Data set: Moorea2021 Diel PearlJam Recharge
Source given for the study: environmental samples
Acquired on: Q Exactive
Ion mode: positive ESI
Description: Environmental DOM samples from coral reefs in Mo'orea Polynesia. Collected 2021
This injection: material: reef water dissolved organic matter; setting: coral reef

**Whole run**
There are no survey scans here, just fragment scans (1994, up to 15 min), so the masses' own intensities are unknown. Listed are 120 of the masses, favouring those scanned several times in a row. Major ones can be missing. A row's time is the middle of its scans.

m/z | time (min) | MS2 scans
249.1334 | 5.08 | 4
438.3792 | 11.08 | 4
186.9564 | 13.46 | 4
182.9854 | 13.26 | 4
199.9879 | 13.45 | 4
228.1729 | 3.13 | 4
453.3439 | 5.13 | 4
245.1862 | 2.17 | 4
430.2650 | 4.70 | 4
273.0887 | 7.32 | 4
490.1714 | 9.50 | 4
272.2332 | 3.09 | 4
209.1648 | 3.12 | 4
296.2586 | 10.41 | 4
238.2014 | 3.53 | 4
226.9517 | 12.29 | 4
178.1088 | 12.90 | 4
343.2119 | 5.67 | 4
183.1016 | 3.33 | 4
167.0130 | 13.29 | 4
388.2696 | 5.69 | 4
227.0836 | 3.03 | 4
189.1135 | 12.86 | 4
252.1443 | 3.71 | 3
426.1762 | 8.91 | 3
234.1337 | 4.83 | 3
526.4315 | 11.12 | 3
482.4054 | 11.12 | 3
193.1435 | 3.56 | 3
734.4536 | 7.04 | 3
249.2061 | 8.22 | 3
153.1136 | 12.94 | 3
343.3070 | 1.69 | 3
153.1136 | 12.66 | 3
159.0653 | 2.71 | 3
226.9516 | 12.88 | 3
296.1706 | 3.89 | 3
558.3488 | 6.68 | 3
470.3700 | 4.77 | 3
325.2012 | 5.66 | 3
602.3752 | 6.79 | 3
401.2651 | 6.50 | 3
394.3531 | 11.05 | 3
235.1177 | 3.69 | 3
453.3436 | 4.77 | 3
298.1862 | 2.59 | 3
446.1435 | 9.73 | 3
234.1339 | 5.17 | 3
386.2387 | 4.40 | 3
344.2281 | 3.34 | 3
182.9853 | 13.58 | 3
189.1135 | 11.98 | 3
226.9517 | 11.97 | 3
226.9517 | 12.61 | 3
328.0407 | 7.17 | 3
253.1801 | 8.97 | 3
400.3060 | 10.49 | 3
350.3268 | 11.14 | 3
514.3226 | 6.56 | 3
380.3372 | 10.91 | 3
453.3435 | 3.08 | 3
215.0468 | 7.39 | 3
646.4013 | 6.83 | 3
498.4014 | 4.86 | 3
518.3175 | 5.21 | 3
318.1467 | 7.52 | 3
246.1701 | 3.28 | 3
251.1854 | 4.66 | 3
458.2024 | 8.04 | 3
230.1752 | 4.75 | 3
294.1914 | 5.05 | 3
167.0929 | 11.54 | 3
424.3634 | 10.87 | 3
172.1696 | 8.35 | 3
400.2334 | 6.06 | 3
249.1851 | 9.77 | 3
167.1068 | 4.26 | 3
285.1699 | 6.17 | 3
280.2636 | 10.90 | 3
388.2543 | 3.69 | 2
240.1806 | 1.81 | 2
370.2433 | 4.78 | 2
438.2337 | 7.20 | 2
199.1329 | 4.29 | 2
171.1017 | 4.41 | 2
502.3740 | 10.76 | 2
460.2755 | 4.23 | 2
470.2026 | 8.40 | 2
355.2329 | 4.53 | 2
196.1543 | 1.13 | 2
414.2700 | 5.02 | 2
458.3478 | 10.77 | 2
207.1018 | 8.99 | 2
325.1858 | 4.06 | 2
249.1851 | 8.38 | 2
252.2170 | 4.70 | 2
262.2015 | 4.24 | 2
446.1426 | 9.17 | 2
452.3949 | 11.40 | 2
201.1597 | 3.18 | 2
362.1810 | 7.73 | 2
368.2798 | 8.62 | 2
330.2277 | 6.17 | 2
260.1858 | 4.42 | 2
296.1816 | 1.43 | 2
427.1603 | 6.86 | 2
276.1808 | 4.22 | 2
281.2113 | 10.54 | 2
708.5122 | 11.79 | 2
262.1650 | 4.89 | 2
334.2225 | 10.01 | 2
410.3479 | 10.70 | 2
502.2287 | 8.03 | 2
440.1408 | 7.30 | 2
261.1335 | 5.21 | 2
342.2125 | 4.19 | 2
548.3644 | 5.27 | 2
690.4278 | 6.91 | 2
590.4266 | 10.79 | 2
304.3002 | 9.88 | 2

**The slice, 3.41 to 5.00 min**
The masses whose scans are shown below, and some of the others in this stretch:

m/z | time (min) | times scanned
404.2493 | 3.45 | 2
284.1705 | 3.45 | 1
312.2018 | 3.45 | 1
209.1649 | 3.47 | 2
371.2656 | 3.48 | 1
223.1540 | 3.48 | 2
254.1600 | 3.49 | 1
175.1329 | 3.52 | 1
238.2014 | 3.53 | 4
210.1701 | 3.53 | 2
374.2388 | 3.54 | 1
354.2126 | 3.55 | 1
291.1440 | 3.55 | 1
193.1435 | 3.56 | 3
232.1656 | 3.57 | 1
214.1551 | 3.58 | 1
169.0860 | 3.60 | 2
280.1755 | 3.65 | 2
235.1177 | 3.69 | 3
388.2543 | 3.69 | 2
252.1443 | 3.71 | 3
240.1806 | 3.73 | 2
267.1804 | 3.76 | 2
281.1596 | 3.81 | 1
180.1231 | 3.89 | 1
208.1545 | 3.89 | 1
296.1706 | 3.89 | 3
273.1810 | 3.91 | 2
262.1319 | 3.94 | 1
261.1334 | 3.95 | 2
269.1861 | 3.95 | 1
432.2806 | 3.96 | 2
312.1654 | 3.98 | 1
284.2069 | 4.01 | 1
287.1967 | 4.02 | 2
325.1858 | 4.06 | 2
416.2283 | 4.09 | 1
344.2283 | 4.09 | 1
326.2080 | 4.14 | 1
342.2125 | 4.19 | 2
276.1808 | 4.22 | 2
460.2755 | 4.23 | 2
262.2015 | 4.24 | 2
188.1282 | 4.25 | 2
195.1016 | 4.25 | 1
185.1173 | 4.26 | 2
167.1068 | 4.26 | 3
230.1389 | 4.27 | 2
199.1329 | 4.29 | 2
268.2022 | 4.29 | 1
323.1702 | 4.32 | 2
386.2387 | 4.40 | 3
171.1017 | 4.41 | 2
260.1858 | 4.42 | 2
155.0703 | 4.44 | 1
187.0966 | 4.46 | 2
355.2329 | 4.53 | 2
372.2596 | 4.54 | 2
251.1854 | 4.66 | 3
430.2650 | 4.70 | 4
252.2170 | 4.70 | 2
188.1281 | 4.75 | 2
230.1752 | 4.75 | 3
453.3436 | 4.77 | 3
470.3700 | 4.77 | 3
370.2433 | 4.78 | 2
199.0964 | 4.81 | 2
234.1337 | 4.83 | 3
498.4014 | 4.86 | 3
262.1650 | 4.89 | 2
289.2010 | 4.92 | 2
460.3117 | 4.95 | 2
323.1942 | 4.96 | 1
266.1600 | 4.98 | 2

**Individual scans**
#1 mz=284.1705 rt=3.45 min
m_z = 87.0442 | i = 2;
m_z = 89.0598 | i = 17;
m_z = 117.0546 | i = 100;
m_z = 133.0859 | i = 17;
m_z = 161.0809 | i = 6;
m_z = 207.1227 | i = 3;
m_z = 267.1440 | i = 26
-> [M+NH4]+ of C11H22O7; best candidate, uncertain: COC(=O)COCCOCCOCCOCCO. (p = 0.69).
Chance of each structure for C11H22O7 [M+NH4]+:
COC(=O)COCCOCCOCCOCCO (0.69)
not listed (0.31)
Peaks:
267.1440: C11H23O7+
133.0859: C6H13O3+
117.0546: C5H9O3+
89.0598: C4H9O2+

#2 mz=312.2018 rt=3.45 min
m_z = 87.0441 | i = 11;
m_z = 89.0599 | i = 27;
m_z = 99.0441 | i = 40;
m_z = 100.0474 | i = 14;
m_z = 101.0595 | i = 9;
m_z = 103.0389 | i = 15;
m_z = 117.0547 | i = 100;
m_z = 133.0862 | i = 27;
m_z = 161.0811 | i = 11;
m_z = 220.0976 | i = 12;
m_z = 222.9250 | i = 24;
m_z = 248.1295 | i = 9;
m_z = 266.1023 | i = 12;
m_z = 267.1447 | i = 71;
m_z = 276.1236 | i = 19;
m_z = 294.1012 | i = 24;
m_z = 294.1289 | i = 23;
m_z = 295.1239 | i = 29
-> Ion C13H30NO7+, likely [M+NH4]+ of C13H26O7; structure open. A better scan would help confirm this. (p = 0.86).
Chance of each structure for C13H26O7 [M+NH4]+:
CCOCCOCCOCCOCCOCC(=O)OC (0.07)
CCOC(=O)CCOCCOCCOCCOCCO (0.07)
not listed (0.86)
Peaks:
267.1447: C11H23O7+
161.0811: C7H13O4+
133.0862: C6H13O3+
117.0547: C5H9O3+
103.0389: C4H7O3+
101.0595: C5H9O2+
99.0441: C5H7O2+
89.0599: C4H9O2+
87.0441: C4H7O2+

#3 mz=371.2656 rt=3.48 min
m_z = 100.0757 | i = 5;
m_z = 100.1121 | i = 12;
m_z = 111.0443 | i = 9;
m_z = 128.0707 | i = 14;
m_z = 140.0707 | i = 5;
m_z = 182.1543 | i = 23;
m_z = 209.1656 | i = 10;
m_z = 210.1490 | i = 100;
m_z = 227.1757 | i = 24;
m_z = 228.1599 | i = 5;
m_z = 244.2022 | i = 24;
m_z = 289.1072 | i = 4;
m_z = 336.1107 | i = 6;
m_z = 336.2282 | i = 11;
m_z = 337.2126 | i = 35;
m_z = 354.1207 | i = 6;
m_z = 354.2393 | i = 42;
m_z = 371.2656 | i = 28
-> [M+H]+ of C18H34N4O4, probably N'-[6-[(6-amino-6-oxohexanoyl)amino]hexyl]hexanediamide, NC(=O)CCCCC(=O)NCCCCCCNC(=O)CCCCC(N)=O. (p = 0.75).
Chance of each structure for C18H34N4O4 [M+H]+:
N'-[6-[(6-amino-6-oxohexanoyl)amino]hexyl]hexanediamide, NC(=O)CCCCC(=O)NCCCCCCNC(=O)CCCCC(N)=O (0.75)
not listed (0.25)
Peaks:
371.2656: C18H35N4O4+ precursor
354.2393: C18H32N3O4+
336.2282: C18H30N3O3+
244.2022: C12H26N3O2+ from *NCCCCCCNC(=O)CCCCC(N)=O
228.1599: C12H22NO3+
227.1757: C12H23N2O2+ from *CCCCCCNC(=O)CCCCC(N)=O
210.1490: C12H20NO2+
209.1656: C12H21N2O+
182.1543: C11H20NO+
140.0707: C7H10NO2+
128.0707: C6H10NO2+ from *C(=O)CCCCC(N)=O
111.0443: C6H7O2+
100.1121: C6H14N+
100.0757: C5H10NO+ from *CCCCC(N)=O

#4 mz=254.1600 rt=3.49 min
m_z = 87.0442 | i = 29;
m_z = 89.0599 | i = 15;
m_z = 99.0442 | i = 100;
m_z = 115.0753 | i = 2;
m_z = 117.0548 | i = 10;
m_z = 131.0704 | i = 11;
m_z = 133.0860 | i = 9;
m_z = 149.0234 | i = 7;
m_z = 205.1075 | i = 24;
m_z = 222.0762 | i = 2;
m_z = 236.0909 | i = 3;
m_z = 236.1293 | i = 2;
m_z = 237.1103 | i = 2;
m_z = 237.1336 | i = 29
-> Ion formula C10H24NO6+; adduct and structure open. (p = 1.00).
Peaks:
237.1336: C10H21O6+
205.1075: C9H17O5+
133.0860: C6H13O3+
131.0704: C6H11O3+
117.0548: C5H9O3+
99.0442: C5H7O2+
89.0599: C4H9O2+
87.0442: C4H7O2+

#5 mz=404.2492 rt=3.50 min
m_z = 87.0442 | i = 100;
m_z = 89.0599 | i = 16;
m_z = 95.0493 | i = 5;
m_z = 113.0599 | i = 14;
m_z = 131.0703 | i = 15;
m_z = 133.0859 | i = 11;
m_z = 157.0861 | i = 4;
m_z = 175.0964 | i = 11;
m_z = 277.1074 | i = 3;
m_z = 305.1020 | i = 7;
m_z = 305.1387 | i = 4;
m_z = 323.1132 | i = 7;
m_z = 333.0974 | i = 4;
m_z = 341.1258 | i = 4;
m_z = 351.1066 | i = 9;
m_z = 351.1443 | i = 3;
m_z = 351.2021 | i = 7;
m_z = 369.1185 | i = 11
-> Best ion formula, uncertain: C16H38NO10+. This ion alone may not settle the call. (p = 0.68).
Peaks:
351.2021: C16H31O8+
175.0964: C8H15O4+
157.0861: C8H13O3+
133.0859: C6H13O3+
131.0703: C6H11O3+
113.0599: C6H9O2+
95.0493: C6H7O+
89.0599: C4H9O2+
87.0442: C4H7O2+

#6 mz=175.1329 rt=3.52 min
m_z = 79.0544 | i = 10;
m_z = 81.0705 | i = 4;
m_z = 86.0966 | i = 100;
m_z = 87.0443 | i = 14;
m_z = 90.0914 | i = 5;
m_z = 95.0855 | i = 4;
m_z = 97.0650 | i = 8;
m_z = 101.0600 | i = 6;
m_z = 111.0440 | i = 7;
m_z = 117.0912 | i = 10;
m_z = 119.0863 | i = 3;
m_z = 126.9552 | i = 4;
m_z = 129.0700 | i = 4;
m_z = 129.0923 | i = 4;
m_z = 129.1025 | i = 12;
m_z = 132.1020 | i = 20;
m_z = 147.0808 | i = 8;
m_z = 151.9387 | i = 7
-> Fragments with one fitting formula: 132.1020 C6H14NO2+, 129.1025 C6H13N2O+, 117.0912 C6H13O2+, 101.0600 C5H9O2+, 87.0443 C4H7O2+. No formula scored well. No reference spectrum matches.

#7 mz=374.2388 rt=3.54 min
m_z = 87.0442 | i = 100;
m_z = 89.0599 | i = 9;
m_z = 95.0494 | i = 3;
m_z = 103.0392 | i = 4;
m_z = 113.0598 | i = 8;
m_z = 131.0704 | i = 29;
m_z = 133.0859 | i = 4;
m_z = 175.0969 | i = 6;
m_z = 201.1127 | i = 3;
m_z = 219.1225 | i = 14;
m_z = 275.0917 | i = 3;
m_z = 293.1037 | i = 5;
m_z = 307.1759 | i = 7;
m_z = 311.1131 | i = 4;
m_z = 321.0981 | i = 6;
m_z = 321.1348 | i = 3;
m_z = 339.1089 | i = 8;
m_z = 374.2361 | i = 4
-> Fragments with one fitting formula: 131.0704 C6H11O3+, 113.0598 C6H9O2+, 89.0599 C4H9O2+, 87.0442 C4H7O2+. No formula scored well. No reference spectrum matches.

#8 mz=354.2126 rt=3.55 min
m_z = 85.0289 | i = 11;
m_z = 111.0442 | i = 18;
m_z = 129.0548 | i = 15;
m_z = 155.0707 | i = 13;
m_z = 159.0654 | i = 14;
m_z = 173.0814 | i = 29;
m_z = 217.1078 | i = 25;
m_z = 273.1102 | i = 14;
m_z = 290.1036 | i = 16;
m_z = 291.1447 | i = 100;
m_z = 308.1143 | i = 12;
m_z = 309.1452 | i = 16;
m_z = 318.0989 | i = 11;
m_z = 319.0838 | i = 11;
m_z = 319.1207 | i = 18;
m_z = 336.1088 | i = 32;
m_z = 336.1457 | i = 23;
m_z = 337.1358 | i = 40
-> Ion C15H32NO8+, likely [M+NH4]+ of C15H28O8; structure open.

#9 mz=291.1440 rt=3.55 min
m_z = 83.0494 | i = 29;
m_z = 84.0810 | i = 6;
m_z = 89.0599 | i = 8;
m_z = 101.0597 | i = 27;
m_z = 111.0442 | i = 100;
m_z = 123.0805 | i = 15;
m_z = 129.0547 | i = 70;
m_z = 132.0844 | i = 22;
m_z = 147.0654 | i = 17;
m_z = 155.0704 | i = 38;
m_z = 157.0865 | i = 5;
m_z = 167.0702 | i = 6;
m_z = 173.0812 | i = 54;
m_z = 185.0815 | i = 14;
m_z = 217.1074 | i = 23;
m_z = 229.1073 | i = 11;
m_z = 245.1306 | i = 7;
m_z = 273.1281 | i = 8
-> Candidate ion formulas, none certain: C13H23O7+ 0.84. Top candidate: [M+H]+ of C13H22O7. If C13H23O7+: peaks explained: 229.1073 C11H17O5+, 217.1074 C10H17O5+, 185.0815 C9H13O4+, 173.0812 C8H13O4+, 157.0865 C8H13O3+, 155.0704 C8H11O3+, 147.0654 C6H11O4+, 129.0547 C6H9O3+, 123.0805 C8H11O+, 111.0442 C6H7O2+, 101.0597 C5H9O2+, 89.0599 C4H9O2+, 83.0494 C5H7O+. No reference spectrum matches.

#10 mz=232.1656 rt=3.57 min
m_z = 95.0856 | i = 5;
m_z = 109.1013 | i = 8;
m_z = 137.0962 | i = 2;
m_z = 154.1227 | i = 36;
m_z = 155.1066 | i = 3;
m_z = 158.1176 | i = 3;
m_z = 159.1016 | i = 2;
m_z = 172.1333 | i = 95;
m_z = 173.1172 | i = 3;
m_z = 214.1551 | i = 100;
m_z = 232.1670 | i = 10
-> Ion C10H22N3O3+, likely [M+H]+ of C10H21N3O3; structure open. (p = 0.94).
Peaks:
232.1670: C10H22N3O3+ precursor
214.1551: C10H20N3O2+
172.1333: C9H18NO2+
154.1227: C9H16NO+
109.1013: C8H13+
95.0856: C7H11+

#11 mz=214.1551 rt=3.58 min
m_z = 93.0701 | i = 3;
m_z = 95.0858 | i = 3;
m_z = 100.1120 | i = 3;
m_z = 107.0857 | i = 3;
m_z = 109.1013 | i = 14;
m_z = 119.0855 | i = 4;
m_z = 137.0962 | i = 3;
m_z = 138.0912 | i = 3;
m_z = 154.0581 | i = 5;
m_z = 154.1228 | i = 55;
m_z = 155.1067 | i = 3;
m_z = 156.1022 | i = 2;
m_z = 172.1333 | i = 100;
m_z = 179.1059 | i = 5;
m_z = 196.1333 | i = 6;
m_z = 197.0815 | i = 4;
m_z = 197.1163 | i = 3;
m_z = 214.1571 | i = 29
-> Comes out with scan 10, and together they fit one molecule, C10H21N3O3, as [M+H]+ there and [M+H-H2O]+ here. So this ion is probably C10H20N3O2+.
Peaks:
214.1571: C10H20N3O2+ precursor
172.1333: C9H18NO2+
154.1228: C9H16NO+
119.0855: C9H11+
109.1013: C8H13+

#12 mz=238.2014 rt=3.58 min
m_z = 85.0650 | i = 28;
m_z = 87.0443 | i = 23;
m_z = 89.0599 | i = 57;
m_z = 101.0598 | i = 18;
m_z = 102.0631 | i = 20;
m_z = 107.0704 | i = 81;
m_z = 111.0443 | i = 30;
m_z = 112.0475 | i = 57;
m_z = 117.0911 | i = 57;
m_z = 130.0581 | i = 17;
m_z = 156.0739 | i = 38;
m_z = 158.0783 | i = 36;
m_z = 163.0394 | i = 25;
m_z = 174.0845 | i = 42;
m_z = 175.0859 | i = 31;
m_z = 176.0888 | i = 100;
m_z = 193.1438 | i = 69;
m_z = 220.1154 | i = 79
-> Ion C11H28NO4+, likely [M+NH4]+ of C11H24O4; structure open. Some main peaks are unassigned, so the spectrum may be mixed.

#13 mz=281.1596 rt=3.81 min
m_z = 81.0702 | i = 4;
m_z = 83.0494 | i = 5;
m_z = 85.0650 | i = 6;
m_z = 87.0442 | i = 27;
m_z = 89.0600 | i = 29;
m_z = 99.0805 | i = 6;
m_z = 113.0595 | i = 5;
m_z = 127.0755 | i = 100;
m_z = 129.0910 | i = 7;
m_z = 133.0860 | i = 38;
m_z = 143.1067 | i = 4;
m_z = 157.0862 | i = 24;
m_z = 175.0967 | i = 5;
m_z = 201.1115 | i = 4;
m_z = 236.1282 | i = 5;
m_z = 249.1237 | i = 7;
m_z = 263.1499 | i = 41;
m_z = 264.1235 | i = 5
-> Ion C12H25O7+, likely [M+H]+ of C12H24O7; structure open. (p = 0.98).
Peaks:
263.1499: C12H23O6+
201.1115: C10H17O4+
175.0967: C8H15O4+
143.1067: C8H15O2+
133.0860: C6H13O3+
129.0910: C7H13O2+
127.0755: C7H11O2+
113.0595: C6H9O2+
99.0805: C6H11O+
89.0600: C4H9O2+
87.0442: C4H7O2+
85.0650: C5H9O+
83.0494: C5H7O+
81.0702: C6H9+

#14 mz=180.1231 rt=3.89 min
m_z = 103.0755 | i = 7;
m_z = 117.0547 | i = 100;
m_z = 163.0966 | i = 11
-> Ion C7H18NO4+, likely [M+NH4]+ of C7H14O4; structure open. (p = 0.86).
Chance of each structure for C7H14O4 [M+NH4]+:
(1-ethoxy-3-hydroxypropan-2-yl) acetate, CCOCC(CO)OC(C)=O (0.16)
(2-ethoxy-3-hydroxypropyl) acetate, CCOC(CO)COC(C)=O (0.05)
not listed (0.79)
Peaks:
163.0966: C7H15O4+
117.0547: C5H9O3+
103.0755: C5H11O2+

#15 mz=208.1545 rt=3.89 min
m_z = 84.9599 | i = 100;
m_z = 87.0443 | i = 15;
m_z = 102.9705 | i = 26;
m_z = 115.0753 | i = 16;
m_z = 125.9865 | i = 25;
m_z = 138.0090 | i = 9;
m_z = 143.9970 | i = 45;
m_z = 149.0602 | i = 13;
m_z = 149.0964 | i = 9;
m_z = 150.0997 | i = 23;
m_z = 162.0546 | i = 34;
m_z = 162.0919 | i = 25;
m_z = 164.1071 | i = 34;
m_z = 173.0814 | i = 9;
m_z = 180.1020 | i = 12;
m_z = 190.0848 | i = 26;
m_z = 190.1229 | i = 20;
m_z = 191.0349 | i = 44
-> Best ion formula, uncertain: C9H22NO4+. This spectrum alone may not be enough to confirm it. Some main peaks are unassigned, so the spectrum may be mixed.

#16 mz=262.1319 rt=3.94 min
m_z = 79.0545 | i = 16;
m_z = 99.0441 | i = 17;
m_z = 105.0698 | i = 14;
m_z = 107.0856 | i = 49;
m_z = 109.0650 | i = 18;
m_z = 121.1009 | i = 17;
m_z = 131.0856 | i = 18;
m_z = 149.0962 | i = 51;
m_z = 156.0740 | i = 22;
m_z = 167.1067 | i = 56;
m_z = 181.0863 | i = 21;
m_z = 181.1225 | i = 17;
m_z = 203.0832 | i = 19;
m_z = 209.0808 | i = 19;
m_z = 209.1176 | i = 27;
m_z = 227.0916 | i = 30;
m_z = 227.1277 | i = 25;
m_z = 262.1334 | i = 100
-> Fragments with one fitting formula: 131.0856 C10H11+, 121.1009 C9H13+, 109.0650 C7H9O+, 107.0856 C8H11+, 105.0698 C8H9+, 99.0441 C5H7O2+, 79.0545 C6H7+. Candidate ion formulas, none certain: C11H21ClN3O2+ 0.09. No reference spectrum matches.

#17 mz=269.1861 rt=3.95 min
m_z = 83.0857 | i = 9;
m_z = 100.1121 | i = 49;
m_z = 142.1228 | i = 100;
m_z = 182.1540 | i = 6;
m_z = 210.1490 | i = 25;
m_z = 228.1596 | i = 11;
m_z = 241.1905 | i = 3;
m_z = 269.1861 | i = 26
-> Best ion formula, uncertain: C14H25N2O3+. (p = 0.75).
Peaks:
269.1861: C14H25N2O3+ precursor
228.1596: C12H22NO3+
210.1490: C12H20NO2+
182.1540: C11H20NO+
142.1228: C8H16NO+
100.1121: C6H14N+
83.0857: C6H11+

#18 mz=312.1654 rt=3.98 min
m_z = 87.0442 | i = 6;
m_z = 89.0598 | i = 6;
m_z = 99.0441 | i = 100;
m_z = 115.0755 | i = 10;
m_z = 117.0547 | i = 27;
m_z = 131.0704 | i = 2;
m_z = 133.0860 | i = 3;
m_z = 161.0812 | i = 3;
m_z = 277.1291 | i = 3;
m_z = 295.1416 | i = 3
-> Ion C12H26NO8+, likely [M+NH4]+ of C12H22O8; structure open. (p = 0.99).
Chance of each structure for C12H22O8 [M+NH4]+:
O=C(O)CCOCCOCCOCCOCCC(=O)O (0.27)
not listed (0.73)
Peaks:
117.0547: C5H9O3+
115.0755: C6H11O2+
99.0441: C5H7O2+
89.0598: C4H9O2+
87.0442: C4H7O2+

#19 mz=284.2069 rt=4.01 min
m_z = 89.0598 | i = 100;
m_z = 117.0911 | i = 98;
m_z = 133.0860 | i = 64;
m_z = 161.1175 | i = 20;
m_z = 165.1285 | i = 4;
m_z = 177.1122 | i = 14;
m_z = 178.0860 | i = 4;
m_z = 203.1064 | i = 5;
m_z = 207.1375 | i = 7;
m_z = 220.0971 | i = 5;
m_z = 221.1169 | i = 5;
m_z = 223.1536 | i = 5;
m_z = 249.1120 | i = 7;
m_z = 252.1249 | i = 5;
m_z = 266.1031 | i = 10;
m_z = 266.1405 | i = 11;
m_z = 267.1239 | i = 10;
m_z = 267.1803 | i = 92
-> Tentatively 3,6,9,12,15-Pentaoxaheptadecan-1-ol, CCOCCOCCOCCOCCOCCO or a related isomer (C12H26O6, [M+NH4]+). (p = 0.51).
Chance of each structure for C12H26O6 [M+NH4]+:
3,6,9,12,15-Pentaoxaheptadecan-1-ol, CCOCCOCCOCCOCCOCCO (0.34)
not listed (0.66)
Peaks:
267.1803: C12H27O6+
223.1536: C10H23O5+
165.1285: C11H17O+
133.0860: C6H13O3+
117.0911: C6H13O2+
89.0598: C4H9O2+

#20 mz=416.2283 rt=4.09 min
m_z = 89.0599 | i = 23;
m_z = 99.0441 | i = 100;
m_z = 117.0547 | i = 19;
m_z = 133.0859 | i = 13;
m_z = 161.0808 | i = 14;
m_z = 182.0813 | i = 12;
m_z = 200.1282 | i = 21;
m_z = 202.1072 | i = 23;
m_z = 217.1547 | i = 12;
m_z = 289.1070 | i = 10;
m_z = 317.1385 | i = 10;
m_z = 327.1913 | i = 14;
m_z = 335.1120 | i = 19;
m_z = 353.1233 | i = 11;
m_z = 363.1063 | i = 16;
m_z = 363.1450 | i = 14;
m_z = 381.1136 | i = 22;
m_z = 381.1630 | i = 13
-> Best ion formula, uncertain: C20H34NO8+. (p = 0.59).
Peaks:
317.1385: C18H21O5+
202.1072: C9H16NO4+
200.1282: C10H18NO3+
182.0813: C9H12NO3+
161.0808: C7H13O4+
133.0859: C6H13O3+
117.0547: C5H9O3+
99.0441: C5H7O2+
89.0599: C4H9O2+

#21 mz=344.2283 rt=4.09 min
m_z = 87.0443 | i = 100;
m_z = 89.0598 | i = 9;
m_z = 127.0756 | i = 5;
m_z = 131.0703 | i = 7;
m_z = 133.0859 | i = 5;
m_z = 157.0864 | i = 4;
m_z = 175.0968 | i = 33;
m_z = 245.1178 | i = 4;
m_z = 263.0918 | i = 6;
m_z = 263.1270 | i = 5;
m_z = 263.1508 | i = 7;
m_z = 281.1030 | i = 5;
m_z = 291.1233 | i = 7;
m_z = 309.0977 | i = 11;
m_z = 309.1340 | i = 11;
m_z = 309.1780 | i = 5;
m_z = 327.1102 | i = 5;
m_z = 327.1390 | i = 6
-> Tentatively heptaethylene glycol, OCCOCCOCCOCCOCCOCCOCCO or a related isomer (C14H30O8, [M+NH4]+). (p = 0.68).
Chance of each structure for C14H30O8 [M+NH4]+:
heptaethylene glycol, OCCOCCOCCOCCOCCOCCOCCO (0.34)
not listed (0.66)
Peaks:
175.0968: C8H15O4+
157.0864: C8H13O3+
133.0859: C6H13O3+
131.0703: C6H11O3+
127.0756: C7H11O2+
89.0598: C4H9O2+
87.0443: C4H7O2+

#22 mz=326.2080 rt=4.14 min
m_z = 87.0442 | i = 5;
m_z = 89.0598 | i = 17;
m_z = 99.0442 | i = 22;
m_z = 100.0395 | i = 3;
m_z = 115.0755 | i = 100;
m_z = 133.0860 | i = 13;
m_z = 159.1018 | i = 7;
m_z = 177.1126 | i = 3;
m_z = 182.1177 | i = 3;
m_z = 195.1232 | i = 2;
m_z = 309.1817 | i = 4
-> Best ion formula, uncertain: C16H28N3O4+. (p = 0.68).
Peaks:
309.1817: C16H25N2O4+
159.1018: C8H15O3+
115.0755: C6H11O2+
99.0442: C5H7O2+
87.0442: C4H7O2+

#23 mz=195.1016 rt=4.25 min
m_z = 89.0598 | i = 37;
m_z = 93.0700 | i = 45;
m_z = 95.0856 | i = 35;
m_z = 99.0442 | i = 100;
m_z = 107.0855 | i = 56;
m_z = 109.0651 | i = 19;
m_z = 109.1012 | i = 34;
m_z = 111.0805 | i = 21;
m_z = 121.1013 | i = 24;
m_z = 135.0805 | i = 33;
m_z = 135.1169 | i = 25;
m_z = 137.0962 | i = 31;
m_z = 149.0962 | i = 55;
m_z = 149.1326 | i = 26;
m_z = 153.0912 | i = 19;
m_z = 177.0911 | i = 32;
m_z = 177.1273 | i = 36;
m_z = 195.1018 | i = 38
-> Ion formula C11H15O3+; adduct and structure open. May be an in-source fragment. (p = 1.00).
Peaks:
195.1018: C11H15O3+ precursor
177.0911: C11H13O2+
153.0912: C9H13O2+
149.0962: C10H13O+
137.0962: C9H13O+
135.0805: C9H11O+
121.1013: C9H13+
111.0805: C7H11O+
109.1012: C8H13+
109.0651: C7H9O+
107.0855: C8H11+
99.0442: C5H7O2+
95.0856: C7H11+
93.0700: C7H9+

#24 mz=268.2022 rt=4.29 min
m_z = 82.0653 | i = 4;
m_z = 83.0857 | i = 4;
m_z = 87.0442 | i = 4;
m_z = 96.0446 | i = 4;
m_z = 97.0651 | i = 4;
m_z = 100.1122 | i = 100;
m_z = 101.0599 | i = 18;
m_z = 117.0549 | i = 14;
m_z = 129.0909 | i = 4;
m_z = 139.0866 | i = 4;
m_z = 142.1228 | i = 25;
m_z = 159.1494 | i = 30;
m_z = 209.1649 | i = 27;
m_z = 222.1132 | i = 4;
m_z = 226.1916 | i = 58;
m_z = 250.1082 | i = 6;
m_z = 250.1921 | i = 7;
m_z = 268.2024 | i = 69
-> Ion C14H26N3O2+, likely [M+H]+ of C14H25N3O2; structure open. (p = 0.96).
Peaks:
268.2024: C14H26N3O2+ precursor
250.1921: C14H24N3O+
226.1916: C12H24N3O+
209.1649: C12H21N2O+
159.1494: C8H19N2O+
142.1228: C8H16NO+
139.0866: C7H11N2O+
129.0909: C7H13O2+
101.0599: C5H9O2+
100.1122: C6H14N+
97.0651: C6H9O+
96.0446: C5H6NO+
87.0442: C4H7O2+
82.0653: C5H8N+

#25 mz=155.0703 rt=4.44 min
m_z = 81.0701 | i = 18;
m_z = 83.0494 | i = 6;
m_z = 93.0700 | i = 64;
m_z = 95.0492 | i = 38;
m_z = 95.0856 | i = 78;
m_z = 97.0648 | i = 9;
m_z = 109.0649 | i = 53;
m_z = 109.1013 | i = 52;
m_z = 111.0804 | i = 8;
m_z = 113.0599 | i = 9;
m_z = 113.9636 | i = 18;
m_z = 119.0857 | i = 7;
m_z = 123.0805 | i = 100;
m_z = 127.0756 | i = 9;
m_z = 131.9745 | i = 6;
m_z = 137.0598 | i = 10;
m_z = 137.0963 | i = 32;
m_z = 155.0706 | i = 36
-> Ion formula C8H11O3+; adduct and structure open. May be an in-source fragment. (p = 1.00).
Peaks:
155.0706: C8H11O3+ precursor
137.0598: C8H9O2+
127.0756: C7H11O2+
113.0599: C6H9O2+
111.0804: C7H11O+
109.0649: C7H9O+
97.0648: C6H9O+
95.0492: C6H7O+
93.0700: C7H9+
83.0494: C5H7O+
81.0701: C6H9+

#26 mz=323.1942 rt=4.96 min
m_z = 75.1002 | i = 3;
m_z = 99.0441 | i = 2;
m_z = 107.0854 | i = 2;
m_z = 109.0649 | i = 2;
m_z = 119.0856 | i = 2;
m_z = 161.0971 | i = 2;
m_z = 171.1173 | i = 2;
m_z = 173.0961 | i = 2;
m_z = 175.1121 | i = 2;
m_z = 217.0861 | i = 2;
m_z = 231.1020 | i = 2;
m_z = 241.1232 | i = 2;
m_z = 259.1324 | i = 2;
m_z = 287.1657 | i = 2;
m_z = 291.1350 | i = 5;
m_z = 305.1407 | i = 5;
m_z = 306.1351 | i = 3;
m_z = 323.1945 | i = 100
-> Ion formula C15H28N2NaO4+; adduct and structure open. This ion alone may not settle the call.

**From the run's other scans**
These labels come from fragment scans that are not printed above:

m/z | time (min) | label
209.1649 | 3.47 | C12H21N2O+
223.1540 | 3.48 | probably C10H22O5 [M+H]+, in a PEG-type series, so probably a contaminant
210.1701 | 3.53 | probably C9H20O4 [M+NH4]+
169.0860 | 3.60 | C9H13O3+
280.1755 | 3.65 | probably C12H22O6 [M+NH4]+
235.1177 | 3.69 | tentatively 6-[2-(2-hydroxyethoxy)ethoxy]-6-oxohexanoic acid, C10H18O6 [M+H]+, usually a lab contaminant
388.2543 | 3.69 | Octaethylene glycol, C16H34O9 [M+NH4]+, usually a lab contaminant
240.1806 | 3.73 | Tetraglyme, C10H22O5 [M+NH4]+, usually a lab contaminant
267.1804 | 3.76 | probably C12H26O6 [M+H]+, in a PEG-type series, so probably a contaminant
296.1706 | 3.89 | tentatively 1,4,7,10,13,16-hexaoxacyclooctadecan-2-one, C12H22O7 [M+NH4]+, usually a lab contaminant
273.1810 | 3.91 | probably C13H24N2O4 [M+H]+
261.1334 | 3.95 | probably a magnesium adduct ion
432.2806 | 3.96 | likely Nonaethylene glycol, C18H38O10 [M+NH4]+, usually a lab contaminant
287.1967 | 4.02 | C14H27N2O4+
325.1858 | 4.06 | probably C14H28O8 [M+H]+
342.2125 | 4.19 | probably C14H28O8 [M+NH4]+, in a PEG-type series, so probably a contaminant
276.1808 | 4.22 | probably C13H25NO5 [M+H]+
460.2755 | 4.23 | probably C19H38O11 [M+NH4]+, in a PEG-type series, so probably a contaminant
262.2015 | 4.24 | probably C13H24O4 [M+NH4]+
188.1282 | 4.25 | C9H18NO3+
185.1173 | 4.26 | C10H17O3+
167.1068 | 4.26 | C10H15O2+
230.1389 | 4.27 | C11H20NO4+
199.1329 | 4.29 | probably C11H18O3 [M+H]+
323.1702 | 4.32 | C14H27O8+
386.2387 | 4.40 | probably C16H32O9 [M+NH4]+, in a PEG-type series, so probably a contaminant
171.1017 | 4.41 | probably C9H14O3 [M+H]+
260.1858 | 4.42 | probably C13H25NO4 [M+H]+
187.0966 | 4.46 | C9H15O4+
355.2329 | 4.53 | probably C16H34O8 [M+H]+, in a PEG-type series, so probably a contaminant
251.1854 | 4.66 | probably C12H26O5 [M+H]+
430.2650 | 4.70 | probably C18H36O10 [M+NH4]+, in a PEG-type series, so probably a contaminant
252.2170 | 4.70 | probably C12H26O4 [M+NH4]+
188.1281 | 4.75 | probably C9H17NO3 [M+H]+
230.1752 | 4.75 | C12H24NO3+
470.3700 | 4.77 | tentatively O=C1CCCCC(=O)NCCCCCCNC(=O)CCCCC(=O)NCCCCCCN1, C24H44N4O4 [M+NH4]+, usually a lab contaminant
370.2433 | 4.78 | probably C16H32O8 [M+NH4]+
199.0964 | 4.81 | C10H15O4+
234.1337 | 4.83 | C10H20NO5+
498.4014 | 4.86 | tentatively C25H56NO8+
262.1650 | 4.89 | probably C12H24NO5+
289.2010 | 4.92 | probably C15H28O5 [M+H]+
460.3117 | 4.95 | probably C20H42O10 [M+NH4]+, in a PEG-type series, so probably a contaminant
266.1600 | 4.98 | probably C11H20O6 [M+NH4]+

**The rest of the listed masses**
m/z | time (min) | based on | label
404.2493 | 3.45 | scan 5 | tentatively C16H38NO10+
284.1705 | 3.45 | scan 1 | tentatively COC(=O)COCCOCCOCCOCCO, C11H22O7 [M+NH4]+, usually a lab contaminant
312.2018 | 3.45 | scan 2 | probably C13H26O7 [M+NH4]+
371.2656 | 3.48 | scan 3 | likely N'-[6-[(6-amino-6-oxohexanoyl)amino]hexyl]hexanediamide, C18H34N4O4 [M+H]+, usually a lab contaminant
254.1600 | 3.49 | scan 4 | C10H24NO6+, in a PEG-type series, so probably a contaminant
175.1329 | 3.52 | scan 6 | unknown
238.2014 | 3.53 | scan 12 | probably C11H24O4 [M+NH4]+ (the spectrum may be mixed)
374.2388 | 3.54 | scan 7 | unknown
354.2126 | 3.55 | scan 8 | probably C15H28O8 [M+NH4]+
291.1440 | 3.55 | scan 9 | unknown
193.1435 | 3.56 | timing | probably [M+H]+ of the molecule that gives 210.1701 (C9H20O4)
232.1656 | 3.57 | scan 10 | probably C10H21N3O3 [M+H]+
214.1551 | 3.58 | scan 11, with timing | probably [M+H-H2O]+ of the molecule that gives 232.1656 (C10H21N3O3)
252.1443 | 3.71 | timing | probably [M+NH4]+ of the molecule that gives 235.1177 (C10H18O6), usually a lab contaminant
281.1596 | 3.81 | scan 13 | probably C12H24O7 [M+H]+
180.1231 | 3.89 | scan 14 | probably C7H14O4 [M+NH4]+
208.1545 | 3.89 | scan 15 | tentatively C9H22NO4+ (the spectrum may be mixed)
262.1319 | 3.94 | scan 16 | unknown
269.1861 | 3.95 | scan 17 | tentatively C14H25N2O3+
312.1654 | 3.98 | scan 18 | probably C12H22O8 [M+NH4]+
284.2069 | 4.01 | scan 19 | tentatively 3,6,9,12,15-Pentaoxaheptadecan-1-ol or an isomer, C12H26O6 [M+NH4]+, usually a lab contaminant
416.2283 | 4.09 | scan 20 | tentatively C20H34NO8+
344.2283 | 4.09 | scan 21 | tentatively heptaethylene glycol or an isomer, C14H30O8 [M+NH4]+, usually a lab contaminant
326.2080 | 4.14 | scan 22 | tentatively C16H28N3O4+
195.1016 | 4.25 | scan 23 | C11H15O3+
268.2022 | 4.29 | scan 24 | probably C14H25N3O2 [M+H]+
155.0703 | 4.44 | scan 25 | C8H11O3+
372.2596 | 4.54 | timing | probably [M+NH4]+ of the molecule that gives 355.2329 (C16H34O8), in a PEG-type series, so probably a contaminant
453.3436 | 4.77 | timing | probably [M+H]+ of the molecule that gives 470.3700 (tentatively O=C1CCCCC(=O)NCCCCCCNC(=O)CCCCC(=O)NCCCCCCN1), usually a lab contaminant
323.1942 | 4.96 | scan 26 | probably C15H28N2NaO4+

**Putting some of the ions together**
- At 3.53 min, 2 masses probably come from one molecule, C9H20O4: 210.1701 [M+NH4]+ and 193.1435 [M+H]+.
- At 3.57 min, 2 masses probably come from one molecule, C10H21N3O3: 232.1656 [M+H]+ and 214.1551 [M+H-H2O]+.
- At 3.69 min, 2 masses probably come from one molecule, tentatively 6-[2-(2-hydroxyethoxy)ethoxy]-6-oxohexanoic acid (C10H18O6), usually a lab contaminant: 235.1177 [M+H]+ and 252.1443 [M+NH4]+.
- At 4.53 min, 2 masses probably come from one molecule, C16H34O8, in a PEG-type series, so probably a contaminant: 355.2329 [M+H]+ and 372.2596 [M+NH4]+.
- At 4.77 min, 2 masses probably come from one molecule, tentatively O=C1CCCCC(=O)NCCCCCCNC(=O)CCCCC(=O)NCCCCCCN1 (C24H44N4O4), usually a lab contaminant: 470.3700 [M+NH4]+ and 453.3436 [M+H]+.